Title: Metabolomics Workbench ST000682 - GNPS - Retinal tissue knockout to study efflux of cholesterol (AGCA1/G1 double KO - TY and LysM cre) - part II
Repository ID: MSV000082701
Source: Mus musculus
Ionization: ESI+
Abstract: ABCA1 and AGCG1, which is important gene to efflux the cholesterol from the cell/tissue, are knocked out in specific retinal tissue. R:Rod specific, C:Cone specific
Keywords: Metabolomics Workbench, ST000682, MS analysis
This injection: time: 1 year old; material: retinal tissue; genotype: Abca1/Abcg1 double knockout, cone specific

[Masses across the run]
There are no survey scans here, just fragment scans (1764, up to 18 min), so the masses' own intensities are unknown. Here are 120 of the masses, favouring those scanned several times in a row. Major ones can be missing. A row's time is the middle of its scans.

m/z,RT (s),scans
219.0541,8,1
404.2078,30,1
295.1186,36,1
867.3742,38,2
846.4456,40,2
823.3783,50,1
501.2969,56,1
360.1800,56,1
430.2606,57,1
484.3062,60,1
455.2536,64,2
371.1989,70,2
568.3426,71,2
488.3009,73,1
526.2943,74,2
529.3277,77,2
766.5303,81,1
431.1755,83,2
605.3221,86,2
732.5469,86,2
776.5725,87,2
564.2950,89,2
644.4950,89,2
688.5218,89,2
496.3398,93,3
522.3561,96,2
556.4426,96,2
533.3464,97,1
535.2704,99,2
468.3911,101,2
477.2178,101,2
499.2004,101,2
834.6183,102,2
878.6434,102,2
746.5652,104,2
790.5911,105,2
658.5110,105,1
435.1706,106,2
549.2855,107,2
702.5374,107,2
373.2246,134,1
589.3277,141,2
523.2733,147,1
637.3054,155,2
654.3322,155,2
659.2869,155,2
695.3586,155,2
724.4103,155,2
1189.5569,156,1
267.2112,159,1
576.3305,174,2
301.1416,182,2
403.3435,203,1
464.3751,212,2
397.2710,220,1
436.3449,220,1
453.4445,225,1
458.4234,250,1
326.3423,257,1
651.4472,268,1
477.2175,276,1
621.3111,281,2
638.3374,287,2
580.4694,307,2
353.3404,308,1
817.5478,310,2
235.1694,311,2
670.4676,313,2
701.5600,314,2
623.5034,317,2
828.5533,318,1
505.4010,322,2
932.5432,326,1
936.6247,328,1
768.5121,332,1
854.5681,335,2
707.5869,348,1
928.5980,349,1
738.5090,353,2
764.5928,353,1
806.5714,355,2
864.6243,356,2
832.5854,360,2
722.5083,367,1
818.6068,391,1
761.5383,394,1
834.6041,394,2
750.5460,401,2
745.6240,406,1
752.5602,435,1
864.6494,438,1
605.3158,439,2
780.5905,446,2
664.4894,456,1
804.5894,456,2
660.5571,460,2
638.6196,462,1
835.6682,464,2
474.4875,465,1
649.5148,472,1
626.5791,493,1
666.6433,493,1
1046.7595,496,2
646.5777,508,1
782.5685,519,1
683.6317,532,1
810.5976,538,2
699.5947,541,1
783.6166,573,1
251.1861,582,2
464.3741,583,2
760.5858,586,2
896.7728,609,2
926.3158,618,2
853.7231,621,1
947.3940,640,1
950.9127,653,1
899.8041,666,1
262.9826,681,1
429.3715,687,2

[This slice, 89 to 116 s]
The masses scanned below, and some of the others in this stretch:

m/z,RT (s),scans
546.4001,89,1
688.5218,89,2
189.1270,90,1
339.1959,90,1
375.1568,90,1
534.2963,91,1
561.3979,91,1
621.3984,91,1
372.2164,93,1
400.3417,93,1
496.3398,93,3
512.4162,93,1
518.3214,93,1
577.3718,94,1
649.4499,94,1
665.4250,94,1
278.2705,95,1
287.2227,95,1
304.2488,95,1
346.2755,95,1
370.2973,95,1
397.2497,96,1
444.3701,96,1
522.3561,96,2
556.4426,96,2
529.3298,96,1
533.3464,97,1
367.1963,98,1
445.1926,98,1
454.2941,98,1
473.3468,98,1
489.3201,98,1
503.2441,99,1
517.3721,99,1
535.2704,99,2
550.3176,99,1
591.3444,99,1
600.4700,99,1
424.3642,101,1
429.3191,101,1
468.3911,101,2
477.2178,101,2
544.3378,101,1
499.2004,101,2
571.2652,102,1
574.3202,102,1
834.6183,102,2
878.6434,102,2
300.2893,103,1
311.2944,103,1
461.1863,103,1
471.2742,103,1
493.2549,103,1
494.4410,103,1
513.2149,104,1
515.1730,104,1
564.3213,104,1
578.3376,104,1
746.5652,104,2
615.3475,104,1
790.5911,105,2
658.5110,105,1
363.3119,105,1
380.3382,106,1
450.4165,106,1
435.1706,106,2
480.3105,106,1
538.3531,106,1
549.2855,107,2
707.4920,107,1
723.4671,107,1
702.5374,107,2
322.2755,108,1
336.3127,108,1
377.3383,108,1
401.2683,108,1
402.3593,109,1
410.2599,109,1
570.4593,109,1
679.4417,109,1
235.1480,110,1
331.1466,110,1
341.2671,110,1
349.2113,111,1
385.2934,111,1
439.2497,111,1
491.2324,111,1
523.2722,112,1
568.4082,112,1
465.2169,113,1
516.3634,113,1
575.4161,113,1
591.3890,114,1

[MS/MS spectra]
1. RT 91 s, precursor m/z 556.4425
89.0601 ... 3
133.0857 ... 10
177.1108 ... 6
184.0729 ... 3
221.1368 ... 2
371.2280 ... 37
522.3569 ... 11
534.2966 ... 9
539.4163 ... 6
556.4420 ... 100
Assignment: Peaks explained: 539.4163 C28H59O9+, 371.2280 C16H35O9+, 133.0857 C6H13O3+, 89.0601 C4H9O2+. [M+NH4]+ of C28H58O9; a weak lead is Octaethylene glycol monododecyl ether, CCCCCCCCCCCCOCCOCCOCCOCCOCCOCCOCCOCCO or something close to it. Confidence 0.69.

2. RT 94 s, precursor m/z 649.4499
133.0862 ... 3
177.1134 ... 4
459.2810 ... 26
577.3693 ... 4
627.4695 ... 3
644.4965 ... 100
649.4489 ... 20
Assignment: The ion is C32H66NaO11+. Another ion of the same compound would help confirm this. Much of the strong signal is not assigned to this ion.

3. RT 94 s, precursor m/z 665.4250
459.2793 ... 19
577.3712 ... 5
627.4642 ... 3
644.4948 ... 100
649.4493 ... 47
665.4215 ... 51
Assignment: The ion is C32H66KO11+. Another ion of the same compound would help confirm this. Much of the strong signal is not assigned to this ion.

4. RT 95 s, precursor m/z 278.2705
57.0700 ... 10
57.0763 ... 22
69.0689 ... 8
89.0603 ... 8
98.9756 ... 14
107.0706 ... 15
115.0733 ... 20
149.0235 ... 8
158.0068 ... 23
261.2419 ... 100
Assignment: C15H36NO3+; most likely C15H32O3 as [M+NH4]+. No structure assigned. A better scan would help confirm this. Confidence 0.75.
Chance of each structure for C15H32O3 [M+NH4]+:
17% 2-(2-undecoxyethoxy)ethanol, CCCCCCCCCCCOCCOCCO
12% 2-[2-(9-methyldecoxy)ethoxy]ethanol, CC(C)CCCCCCCCOCCOCCO
5% 2-[2-(8-methyldecoxy)ethoxy]ethanol, CCC(C)CCCCCCCOCCOCCO
66% not listed

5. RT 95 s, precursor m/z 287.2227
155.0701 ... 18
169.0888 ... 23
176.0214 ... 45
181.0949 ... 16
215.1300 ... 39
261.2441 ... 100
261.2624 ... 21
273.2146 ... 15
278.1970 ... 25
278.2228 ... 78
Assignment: Tentative composition C16H31O4+. A better scan would help confirm this. Much of the strong signal is not assigned to this ion.

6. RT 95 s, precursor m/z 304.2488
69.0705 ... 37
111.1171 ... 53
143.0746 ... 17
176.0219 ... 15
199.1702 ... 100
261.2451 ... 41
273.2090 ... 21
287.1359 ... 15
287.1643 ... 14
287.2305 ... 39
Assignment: Peaks explained: 199.1702 C12H23O2+, 111.1171 C8H15+, 69.0705 C5H9+. Tentative composition C16H34NO4+.

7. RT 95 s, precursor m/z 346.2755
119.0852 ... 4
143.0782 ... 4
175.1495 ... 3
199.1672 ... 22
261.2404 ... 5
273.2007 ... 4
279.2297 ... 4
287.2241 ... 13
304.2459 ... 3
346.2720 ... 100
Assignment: Tentative composition C22H36NO2+.

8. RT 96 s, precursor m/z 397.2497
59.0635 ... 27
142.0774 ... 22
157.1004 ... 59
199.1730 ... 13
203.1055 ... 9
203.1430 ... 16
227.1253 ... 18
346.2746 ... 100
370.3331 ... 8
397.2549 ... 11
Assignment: Tentative composition C24H33N2O3+. A better scan would help confirm this. Much of the strong signal is not assigned to this ion.

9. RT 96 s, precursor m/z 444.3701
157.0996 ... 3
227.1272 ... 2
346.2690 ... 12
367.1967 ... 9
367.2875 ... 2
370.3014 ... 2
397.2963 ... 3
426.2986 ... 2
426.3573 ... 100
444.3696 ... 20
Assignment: Tentative composition C25H50NO5+. Confidence 0.61.

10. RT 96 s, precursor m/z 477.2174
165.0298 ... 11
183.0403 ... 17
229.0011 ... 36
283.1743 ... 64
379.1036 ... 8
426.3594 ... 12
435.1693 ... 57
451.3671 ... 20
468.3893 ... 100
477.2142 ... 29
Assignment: Tentative composition C22H39O7P2+. A better scan would help confirm this.

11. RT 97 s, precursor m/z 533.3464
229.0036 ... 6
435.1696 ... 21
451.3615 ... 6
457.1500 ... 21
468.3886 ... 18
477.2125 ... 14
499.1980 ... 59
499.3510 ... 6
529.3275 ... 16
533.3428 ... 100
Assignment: Tentative composition C26H54KO8+. Another ion of the same compound would help confirm this. Much of the strong signal is not assigned to this ion.

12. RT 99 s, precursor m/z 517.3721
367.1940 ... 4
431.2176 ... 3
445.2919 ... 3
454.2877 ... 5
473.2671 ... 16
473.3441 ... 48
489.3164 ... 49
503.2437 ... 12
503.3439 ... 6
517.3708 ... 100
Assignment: C26H54NaO8+; most likely C26H54O8 as [M+Na]+. No structure assigned.

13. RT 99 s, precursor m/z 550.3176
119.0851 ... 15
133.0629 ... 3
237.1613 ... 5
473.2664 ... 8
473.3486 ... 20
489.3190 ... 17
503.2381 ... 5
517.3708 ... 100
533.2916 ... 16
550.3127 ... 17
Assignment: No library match. No confident formula. Neutral losses: NH3 to 533.2916. By mass alone: 119.0851 C9H11+.

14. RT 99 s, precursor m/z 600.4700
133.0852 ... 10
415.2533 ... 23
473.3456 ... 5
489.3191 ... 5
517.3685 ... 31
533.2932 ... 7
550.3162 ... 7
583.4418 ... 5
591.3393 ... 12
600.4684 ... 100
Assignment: Fragment formulas: 583.4418 C30H63O10+, 415.2533 C18H39O10+, 133.0852 C6H13O3+. The ion is C30H66NO10+.

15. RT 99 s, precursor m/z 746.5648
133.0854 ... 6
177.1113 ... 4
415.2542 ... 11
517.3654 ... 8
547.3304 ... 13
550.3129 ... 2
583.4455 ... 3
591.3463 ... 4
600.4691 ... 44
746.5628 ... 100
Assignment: Assigned ions: 547.3304 C24H51O13+, 415.2542 C18H39O10+, 133.0854 C6H13O3+. C37H80NO13+; most likely C37H76O13 as [M+NH4]+. No structure assigned.

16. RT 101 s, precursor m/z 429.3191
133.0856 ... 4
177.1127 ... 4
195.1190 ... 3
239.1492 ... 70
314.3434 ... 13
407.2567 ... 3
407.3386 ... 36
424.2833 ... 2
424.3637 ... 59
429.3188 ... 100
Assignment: The ion is C22H46NaO6+. Another ion of the same compound would help confirm this.

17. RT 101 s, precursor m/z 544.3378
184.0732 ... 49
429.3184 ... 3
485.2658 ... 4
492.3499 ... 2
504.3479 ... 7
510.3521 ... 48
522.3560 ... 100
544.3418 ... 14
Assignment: Assigned ions: 504.3479 C26H51NO6P+, 485.2658 C23H43NaO7P+. The ion is C26H52NNaO7P+. Much of the strong signal is not assigned to this ion.

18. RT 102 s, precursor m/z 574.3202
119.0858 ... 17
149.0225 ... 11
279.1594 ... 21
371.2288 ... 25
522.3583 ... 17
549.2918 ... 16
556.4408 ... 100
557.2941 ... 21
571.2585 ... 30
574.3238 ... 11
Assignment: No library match. No confident formula. Neutral losses: NH3 to 557.2941. By mass alone: 119.0858 C9H11+.

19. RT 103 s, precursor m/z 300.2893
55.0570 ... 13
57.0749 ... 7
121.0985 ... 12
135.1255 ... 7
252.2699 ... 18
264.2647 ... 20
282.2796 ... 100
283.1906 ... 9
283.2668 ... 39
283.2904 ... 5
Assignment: Fragments: 282.2796 C18H36NO+, 252.2699 C17H34N+. C18H38NO2+; most likely C18H37NO2 as [M+H]+. No structure assigned. Confidence 0.86.

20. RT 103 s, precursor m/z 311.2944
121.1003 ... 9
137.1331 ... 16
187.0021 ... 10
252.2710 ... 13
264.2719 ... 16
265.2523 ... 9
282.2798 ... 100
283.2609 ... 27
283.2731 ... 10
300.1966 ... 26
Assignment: Assigned ions: 137.1331 C10H17+, 121.1003 C9H13+. Tentative composition C20H39O2+. Much of the strong signal is not assigned to this ion.

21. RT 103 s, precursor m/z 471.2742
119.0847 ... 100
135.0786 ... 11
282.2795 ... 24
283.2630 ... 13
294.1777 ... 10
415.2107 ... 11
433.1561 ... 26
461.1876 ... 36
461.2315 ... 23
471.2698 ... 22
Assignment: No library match. No confident formula. Neutral losses: C4H8 to 415.2107. By mass alone: 119.0847 C9H11+.

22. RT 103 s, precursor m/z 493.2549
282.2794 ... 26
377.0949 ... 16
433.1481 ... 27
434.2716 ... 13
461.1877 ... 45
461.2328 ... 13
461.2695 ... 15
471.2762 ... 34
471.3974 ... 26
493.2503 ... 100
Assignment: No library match. No confident formula.

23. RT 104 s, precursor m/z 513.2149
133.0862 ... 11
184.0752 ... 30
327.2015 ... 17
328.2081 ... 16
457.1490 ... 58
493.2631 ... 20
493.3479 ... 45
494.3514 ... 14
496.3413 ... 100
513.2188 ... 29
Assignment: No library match. No confident formula. Neutral losses: C4H8 to 457.1490. By mass alone: 133.0862 C6H13O3+.

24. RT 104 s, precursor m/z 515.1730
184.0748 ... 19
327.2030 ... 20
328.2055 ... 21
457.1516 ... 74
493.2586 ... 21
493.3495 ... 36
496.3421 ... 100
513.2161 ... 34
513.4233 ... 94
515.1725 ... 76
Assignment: Tentative composition C22H38KO7P2+. Another ion of the same compound would help confirm this. Much of the strong signal is not assigned to this ion.

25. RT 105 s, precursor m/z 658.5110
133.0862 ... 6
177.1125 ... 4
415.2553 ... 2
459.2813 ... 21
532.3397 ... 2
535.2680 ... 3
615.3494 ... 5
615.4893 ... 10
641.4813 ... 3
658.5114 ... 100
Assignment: Fragments: 459.2813 C20H43O11+, 133.0862 C6H13O3+. Tentative composition C33H72NO11+. Confidence 0.71.
Chance of each structure for C33H68O11 [M+NH4]+:
28% CCCCCCCCCCCC(C)OCCOCCOCCOCCOCCOCCOCCOCCOCCOCCO
10% C13-Alcohol-10-ethoxylate, CCCCCCCCCCCCCOCCOCCOCCOCCOCCOCCOCCOCCOCCOCCO
62% not listed

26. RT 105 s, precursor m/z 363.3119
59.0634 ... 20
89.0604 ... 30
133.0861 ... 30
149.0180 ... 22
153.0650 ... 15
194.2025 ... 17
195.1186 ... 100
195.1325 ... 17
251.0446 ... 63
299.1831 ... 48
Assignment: Tentative composition C20H43O5+.

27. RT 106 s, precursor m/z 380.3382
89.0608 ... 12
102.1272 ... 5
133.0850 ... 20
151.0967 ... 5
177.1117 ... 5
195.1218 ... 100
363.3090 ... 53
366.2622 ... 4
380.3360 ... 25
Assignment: Assigned product ions: 363.3090 C20H43O5+, 195.1218 C8H19O5+. Likely 3,6,9,12-Tetraoxatetracosan-1-ol, CCCCCCCCCCCCOCCOCCOCCOCCO or a close isomer (C20H42O5, [M+NH4]+). Confidence 0.79.

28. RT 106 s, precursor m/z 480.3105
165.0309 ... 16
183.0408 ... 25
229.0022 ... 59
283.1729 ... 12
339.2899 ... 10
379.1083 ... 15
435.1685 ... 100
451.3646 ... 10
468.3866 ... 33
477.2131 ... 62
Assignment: Tentative composition C23H47NO7P+. A better scan would help confirm this. Much of the strong signal is not assigned to this ion.

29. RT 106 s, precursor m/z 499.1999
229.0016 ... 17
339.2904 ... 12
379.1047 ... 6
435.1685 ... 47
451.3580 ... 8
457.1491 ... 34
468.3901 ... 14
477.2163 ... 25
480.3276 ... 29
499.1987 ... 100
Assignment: Tentative composition C22H38NaO7P2+. Another ion of the same compound would help confirm this. Confidence 0.73.

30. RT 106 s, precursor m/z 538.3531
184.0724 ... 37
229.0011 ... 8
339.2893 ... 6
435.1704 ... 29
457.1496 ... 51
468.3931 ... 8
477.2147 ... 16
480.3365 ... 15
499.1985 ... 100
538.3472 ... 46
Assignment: Tentative composition C26H53NO8P+. A better scan would help confirm this. Much of the strong signal is not assigned to this ion.

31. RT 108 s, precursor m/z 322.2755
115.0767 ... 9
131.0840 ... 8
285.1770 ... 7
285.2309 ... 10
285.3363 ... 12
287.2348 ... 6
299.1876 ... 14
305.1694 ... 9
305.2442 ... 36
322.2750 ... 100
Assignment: Tentative composition C20H36NO2+.

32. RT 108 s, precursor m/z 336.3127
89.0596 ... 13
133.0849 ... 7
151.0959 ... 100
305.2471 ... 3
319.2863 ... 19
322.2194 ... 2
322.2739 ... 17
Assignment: Likely Triethylene Glycol Monododecyl Ether, CCCCCCCCCCCCOCCOCCOCCO or a close isomer (C18H38O4, [M+NH4]+). A better scan would help confirm this. Confidence 0.71.

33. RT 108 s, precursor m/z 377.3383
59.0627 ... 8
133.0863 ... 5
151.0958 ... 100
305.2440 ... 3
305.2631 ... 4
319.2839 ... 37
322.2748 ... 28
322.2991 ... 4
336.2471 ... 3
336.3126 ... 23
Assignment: Tentative composition C20H45N2O4+. Another ion of the same compound would help confirm this. Confidence 0.63.

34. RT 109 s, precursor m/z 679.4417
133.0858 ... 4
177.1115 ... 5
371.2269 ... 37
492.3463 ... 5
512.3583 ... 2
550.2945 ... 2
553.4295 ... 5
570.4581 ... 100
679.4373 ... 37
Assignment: Tentative composition C33H68KO11+. Another ion of the same compound would help confirm this.

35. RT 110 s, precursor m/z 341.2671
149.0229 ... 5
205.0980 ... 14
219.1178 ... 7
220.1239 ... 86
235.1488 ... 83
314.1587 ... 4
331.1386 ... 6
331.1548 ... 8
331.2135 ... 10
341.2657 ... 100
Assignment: Elutes with scan 32, and the two masses fit one molecule, C18H38O4, as [M+NH4]+ there and [M+Na]+ here. That would make the ion C18H38NaO4+.

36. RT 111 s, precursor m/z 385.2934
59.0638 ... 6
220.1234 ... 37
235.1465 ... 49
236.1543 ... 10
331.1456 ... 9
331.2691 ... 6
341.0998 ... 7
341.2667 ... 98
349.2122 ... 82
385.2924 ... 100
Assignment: Tentative composition C20H42NaO5+. A better scan would help confirm this.

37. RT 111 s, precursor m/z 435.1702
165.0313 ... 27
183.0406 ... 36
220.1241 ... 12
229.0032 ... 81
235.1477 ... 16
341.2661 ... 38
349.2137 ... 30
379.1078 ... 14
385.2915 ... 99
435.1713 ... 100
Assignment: Tentative composition C19H33O7P2+. A better scan would help confirm this.

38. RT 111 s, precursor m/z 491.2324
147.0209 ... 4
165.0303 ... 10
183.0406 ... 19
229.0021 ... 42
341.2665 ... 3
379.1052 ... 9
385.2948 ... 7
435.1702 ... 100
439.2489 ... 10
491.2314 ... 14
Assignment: Assigned ions: 435.1702 C19H33O7P2+, 229.0021 C5H11O6P2+, 165.0303 C5H10O4P+. Tentative composition C23H41O7P2+. Confidence 0.59.

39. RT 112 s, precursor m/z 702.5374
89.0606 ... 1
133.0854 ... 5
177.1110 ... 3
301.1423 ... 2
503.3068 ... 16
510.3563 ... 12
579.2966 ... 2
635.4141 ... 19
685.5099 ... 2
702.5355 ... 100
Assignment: Fragments: 685.5099 C35H73O12+, 503.3068 C22H47O12+, 301.1423 C18H21O4+, 177.1110 C8H17O4+, 133.0854 C6H13O3+, 89.0606 C4H9O2+. Tentative composition C35H76NO12+.

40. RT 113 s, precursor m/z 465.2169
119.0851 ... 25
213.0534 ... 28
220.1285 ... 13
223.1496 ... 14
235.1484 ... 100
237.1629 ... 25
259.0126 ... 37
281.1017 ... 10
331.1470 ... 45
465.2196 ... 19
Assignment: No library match. No confident formula. By mass alone: 119.0851 C9H11+.

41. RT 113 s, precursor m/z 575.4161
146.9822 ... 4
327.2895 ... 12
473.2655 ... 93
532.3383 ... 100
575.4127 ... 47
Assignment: Tentative composition C29H60NaO9+. Another ion of the same compound would help confirm this. Much of the strong signal is not assigned to this ion.

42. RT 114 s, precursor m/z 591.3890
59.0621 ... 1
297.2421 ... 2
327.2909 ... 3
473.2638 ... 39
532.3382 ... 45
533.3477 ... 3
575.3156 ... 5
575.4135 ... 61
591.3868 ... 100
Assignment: Tentative composition C29H60KO9+. Another ion of the same compound would help confirm this.

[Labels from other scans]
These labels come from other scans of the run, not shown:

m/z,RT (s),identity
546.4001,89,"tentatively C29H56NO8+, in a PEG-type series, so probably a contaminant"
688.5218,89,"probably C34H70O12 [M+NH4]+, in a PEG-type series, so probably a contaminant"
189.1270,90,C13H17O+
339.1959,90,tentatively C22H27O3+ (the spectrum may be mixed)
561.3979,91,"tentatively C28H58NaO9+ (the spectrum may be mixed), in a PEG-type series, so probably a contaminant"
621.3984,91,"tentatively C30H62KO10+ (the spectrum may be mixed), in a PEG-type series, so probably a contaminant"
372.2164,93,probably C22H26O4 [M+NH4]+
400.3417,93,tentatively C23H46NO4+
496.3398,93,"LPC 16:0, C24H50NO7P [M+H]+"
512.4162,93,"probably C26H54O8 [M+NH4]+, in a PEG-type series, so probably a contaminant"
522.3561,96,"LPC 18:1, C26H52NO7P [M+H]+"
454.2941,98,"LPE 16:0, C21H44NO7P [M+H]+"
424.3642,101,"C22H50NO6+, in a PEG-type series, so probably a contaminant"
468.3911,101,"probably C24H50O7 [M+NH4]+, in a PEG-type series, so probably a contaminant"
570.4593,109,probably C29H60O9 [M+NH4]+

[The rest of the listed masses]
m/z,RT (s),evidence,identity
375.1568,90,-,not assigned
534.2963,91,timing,probably [M+K]+ of the molecule that gives 496.3398 (LPC 16:0)
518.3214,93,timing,probably [M+Na]+ of the molecule that gives 496.3398 (LPC 16:0)
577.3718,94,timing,"probably [M+K]+ of the molecule that gives 556.4426 (tentatively Octaethylene glycol monododecyl ether or an isomer), usually a lab contaminant"
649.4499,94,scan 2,probably C32H66NaO11+ (the spectrum may be mixed)
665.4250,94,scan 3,"probably C32H66KO11+ (the spectrum may be mixed), in a PEG-type series, so probably a contaminant"
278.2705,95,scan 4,probably C15H32O3 [M+NH4]+
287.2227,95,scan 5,tentatively C16H31O4+ (the spectrum may be mixed)
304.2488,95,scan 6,tentatively C16H34NO4+
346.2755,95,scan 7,tentatively C22H36NO2+
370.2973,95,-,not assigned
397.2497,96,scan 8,tentatively C24H33N2O3+ (the spectrum may be mixed)
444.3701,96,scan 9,tentatively C25H50NO5+
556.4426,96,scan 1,"tentatively Octaethylene glycol monododecyl ether or an isomer, C28H58O9 [M+NH4]+, usually a lab contaminant"
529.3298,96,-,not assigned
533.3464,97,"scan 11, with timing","probably [M+K]+ of the molecule that gives 517.3721 (C26H54O8), in a PEG-type series, so probably a contaminant"
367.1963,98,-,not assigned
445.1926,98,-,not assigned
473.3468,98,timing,"probably [M+Na]+ of the molecule that gives 468.3911 (C24H50O7), in a PEG-type series, so probably a contaminant"
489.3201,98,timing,"probably [M+K]+ of the molecule that gives 468.3911 (C24H50O7), in a PEG-type series, so probably a contaminant"
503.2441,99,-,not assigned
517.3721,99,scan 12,"probably C26H54O8 [M+Na]+, in a PEG-type series, so probably a contaminant"
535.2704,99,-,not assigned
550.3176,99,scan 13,not assigned
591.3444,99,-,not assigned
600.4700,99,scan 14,"probably C30H66NO10+, in a PEG-type series, so probably a contaminant"
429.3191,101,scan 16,"probably C22H46NaO6+, in a PEG-type series, so probably a contaminant"
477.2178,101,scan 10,tentatively C22H39O7P2+
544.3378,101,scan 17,probably C26H52NNaO7P+ (the spectrum may be mixed)
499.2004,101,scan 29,tentatively C22H38NaO7P2+
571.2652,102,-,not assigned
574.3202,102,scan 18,not assigned
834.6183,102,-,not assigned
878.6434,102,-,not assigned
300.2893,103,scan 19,probably C18H37NO2 [M+H]+
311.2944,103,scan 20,tentatively C20H39O2+ (the spectrum may be mixed)
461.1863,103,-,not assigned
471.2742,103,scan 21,not assigned
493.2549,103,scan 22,not assigned
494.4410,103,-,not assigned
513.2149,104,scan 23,not assigned
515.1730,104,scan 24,tentatively C22H38KO7P2+ (the spectrum may be mixed)
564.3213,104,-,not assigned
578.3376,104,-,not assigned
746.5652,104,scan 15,probably C37H76O13 [M+NH4]+
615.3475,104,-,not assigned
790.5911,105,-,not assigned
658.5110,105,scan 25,tentatively C33H72NO11+
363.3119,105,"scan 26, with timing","probably [M+H]+ of the molecule that gives 380.3382 (likely 3,6,9,12-Tetraoxatetracosan-1-ol or an isomer), usually a lab contaminant"
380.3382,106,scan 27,"likely 3,6,9,12-Tetraoxatetracosan-1-ol or an isomer, C20H42O5 [M+NH4]+, usually a lab contaminant"
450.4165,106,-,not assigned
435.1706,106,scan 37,tentatively C19H33O7P2+
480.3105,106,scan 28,tentatively C23H47NO7P+ (the spectrum may be mixed)
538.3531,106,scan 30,tentatively C26H53NO8P+ (the spectrum may be mixed)
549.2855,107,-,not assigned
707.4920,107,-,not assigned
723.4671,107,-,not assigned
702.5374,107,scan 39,tentatively C35H76NO12+
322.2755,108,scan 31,tentatively C20H36NO2+
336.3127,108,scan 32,"likely Triethylene Glycol Monododecyl Ether or an isomer, C18H38O4 [M+NH4]+, usually a lab contaminant"
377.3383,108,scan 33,tentatively C20H45N2O4+
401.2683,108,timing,"probably [M+K]+ of the molecule that gives 380.3382 (likely 3,6,9,12-Tetraoxatetracosan-1-ol or an isomer), usually a lab contaminant"
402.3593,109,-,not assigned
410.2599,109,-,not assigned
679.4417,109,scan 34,tentatively C33H68KO11+
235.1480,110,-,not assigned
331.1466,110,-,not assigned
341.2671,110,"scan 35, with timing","probably [M+Na]+ of the molecule that gives 336.3127 (likely Triethylene Glycol Monododecyl Ether or an isomer), usually a lab contaminant"
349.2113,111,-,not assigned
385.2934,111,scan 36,"tentatively C20H42NaO5+, in a PEG-type series, so probably a contaminant"
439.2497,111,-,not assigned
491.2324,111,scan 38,tentatively C23H41O7P2+
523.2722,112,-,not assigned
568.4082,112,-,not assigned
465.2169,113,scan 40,not assigned
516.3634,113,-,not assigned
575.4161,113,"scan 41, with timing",probably [M+Na]+ of the molecule that gives 570.4593 (C29H60O9)
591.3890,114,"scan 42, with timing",probably [M+K]+ of the molecule that gives 570.4593 (C29H60O9)

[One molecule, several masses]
- At 93 s, 3 masses probably come from one molecule, LPC 16:0 (C24H50NO7P): 496.3398 [M+H]+, 518.3214 [M+Na]+ and 534.2963 [M+K]+.
- At 96 s, 2 masses probably come from one molecule, tentatively Octaethylene glycol monododecyl ether or an isomer (C28H58O9), usually a lab contaminant: 556.4426 [M+NH4]+ and 577.3718 [M+K]+.
- At 99 s, 2 masses probably come from one molecule, C26H54O8, in a PEG-type series, so probably a contaminant: 517.3721 [M+Na]+ and 533.3464 [M+K]+.
- At 101 s, 3 masses probably come from one molecule, C24H50O7, in a PEG-type series, so probably a contaminant: 468.3911 [M+NH4]+, 473.3468 [M+Na]+ and 489.3201 [M+K]+.
- At 106 s, 3 masses probably come from one molecule, likely 3,6,9,12-Tetraoxatetracosan-1-ol or an isomer (C20H42O5), usually a lab contaminant: 380.3382 [M+NH4]+, 363.3119 [M+H]+ and 401.2683 [M+K]+.
- At 108 s, 2 masses probably come from one molecule, likely Triethylene Glycol Monododecyl Ether or an isomer (C18H38O4), usually a lab contaminant: 336.3127 [M+NH4]+ and 341.2671 [M+Na]+.
- At 109 s, 3 masses probably come from one molecule, C29H60O9: 570.4593 [M+NH4]+, 575.4161 [M+Na]+ and 591.3890 [M+K]+.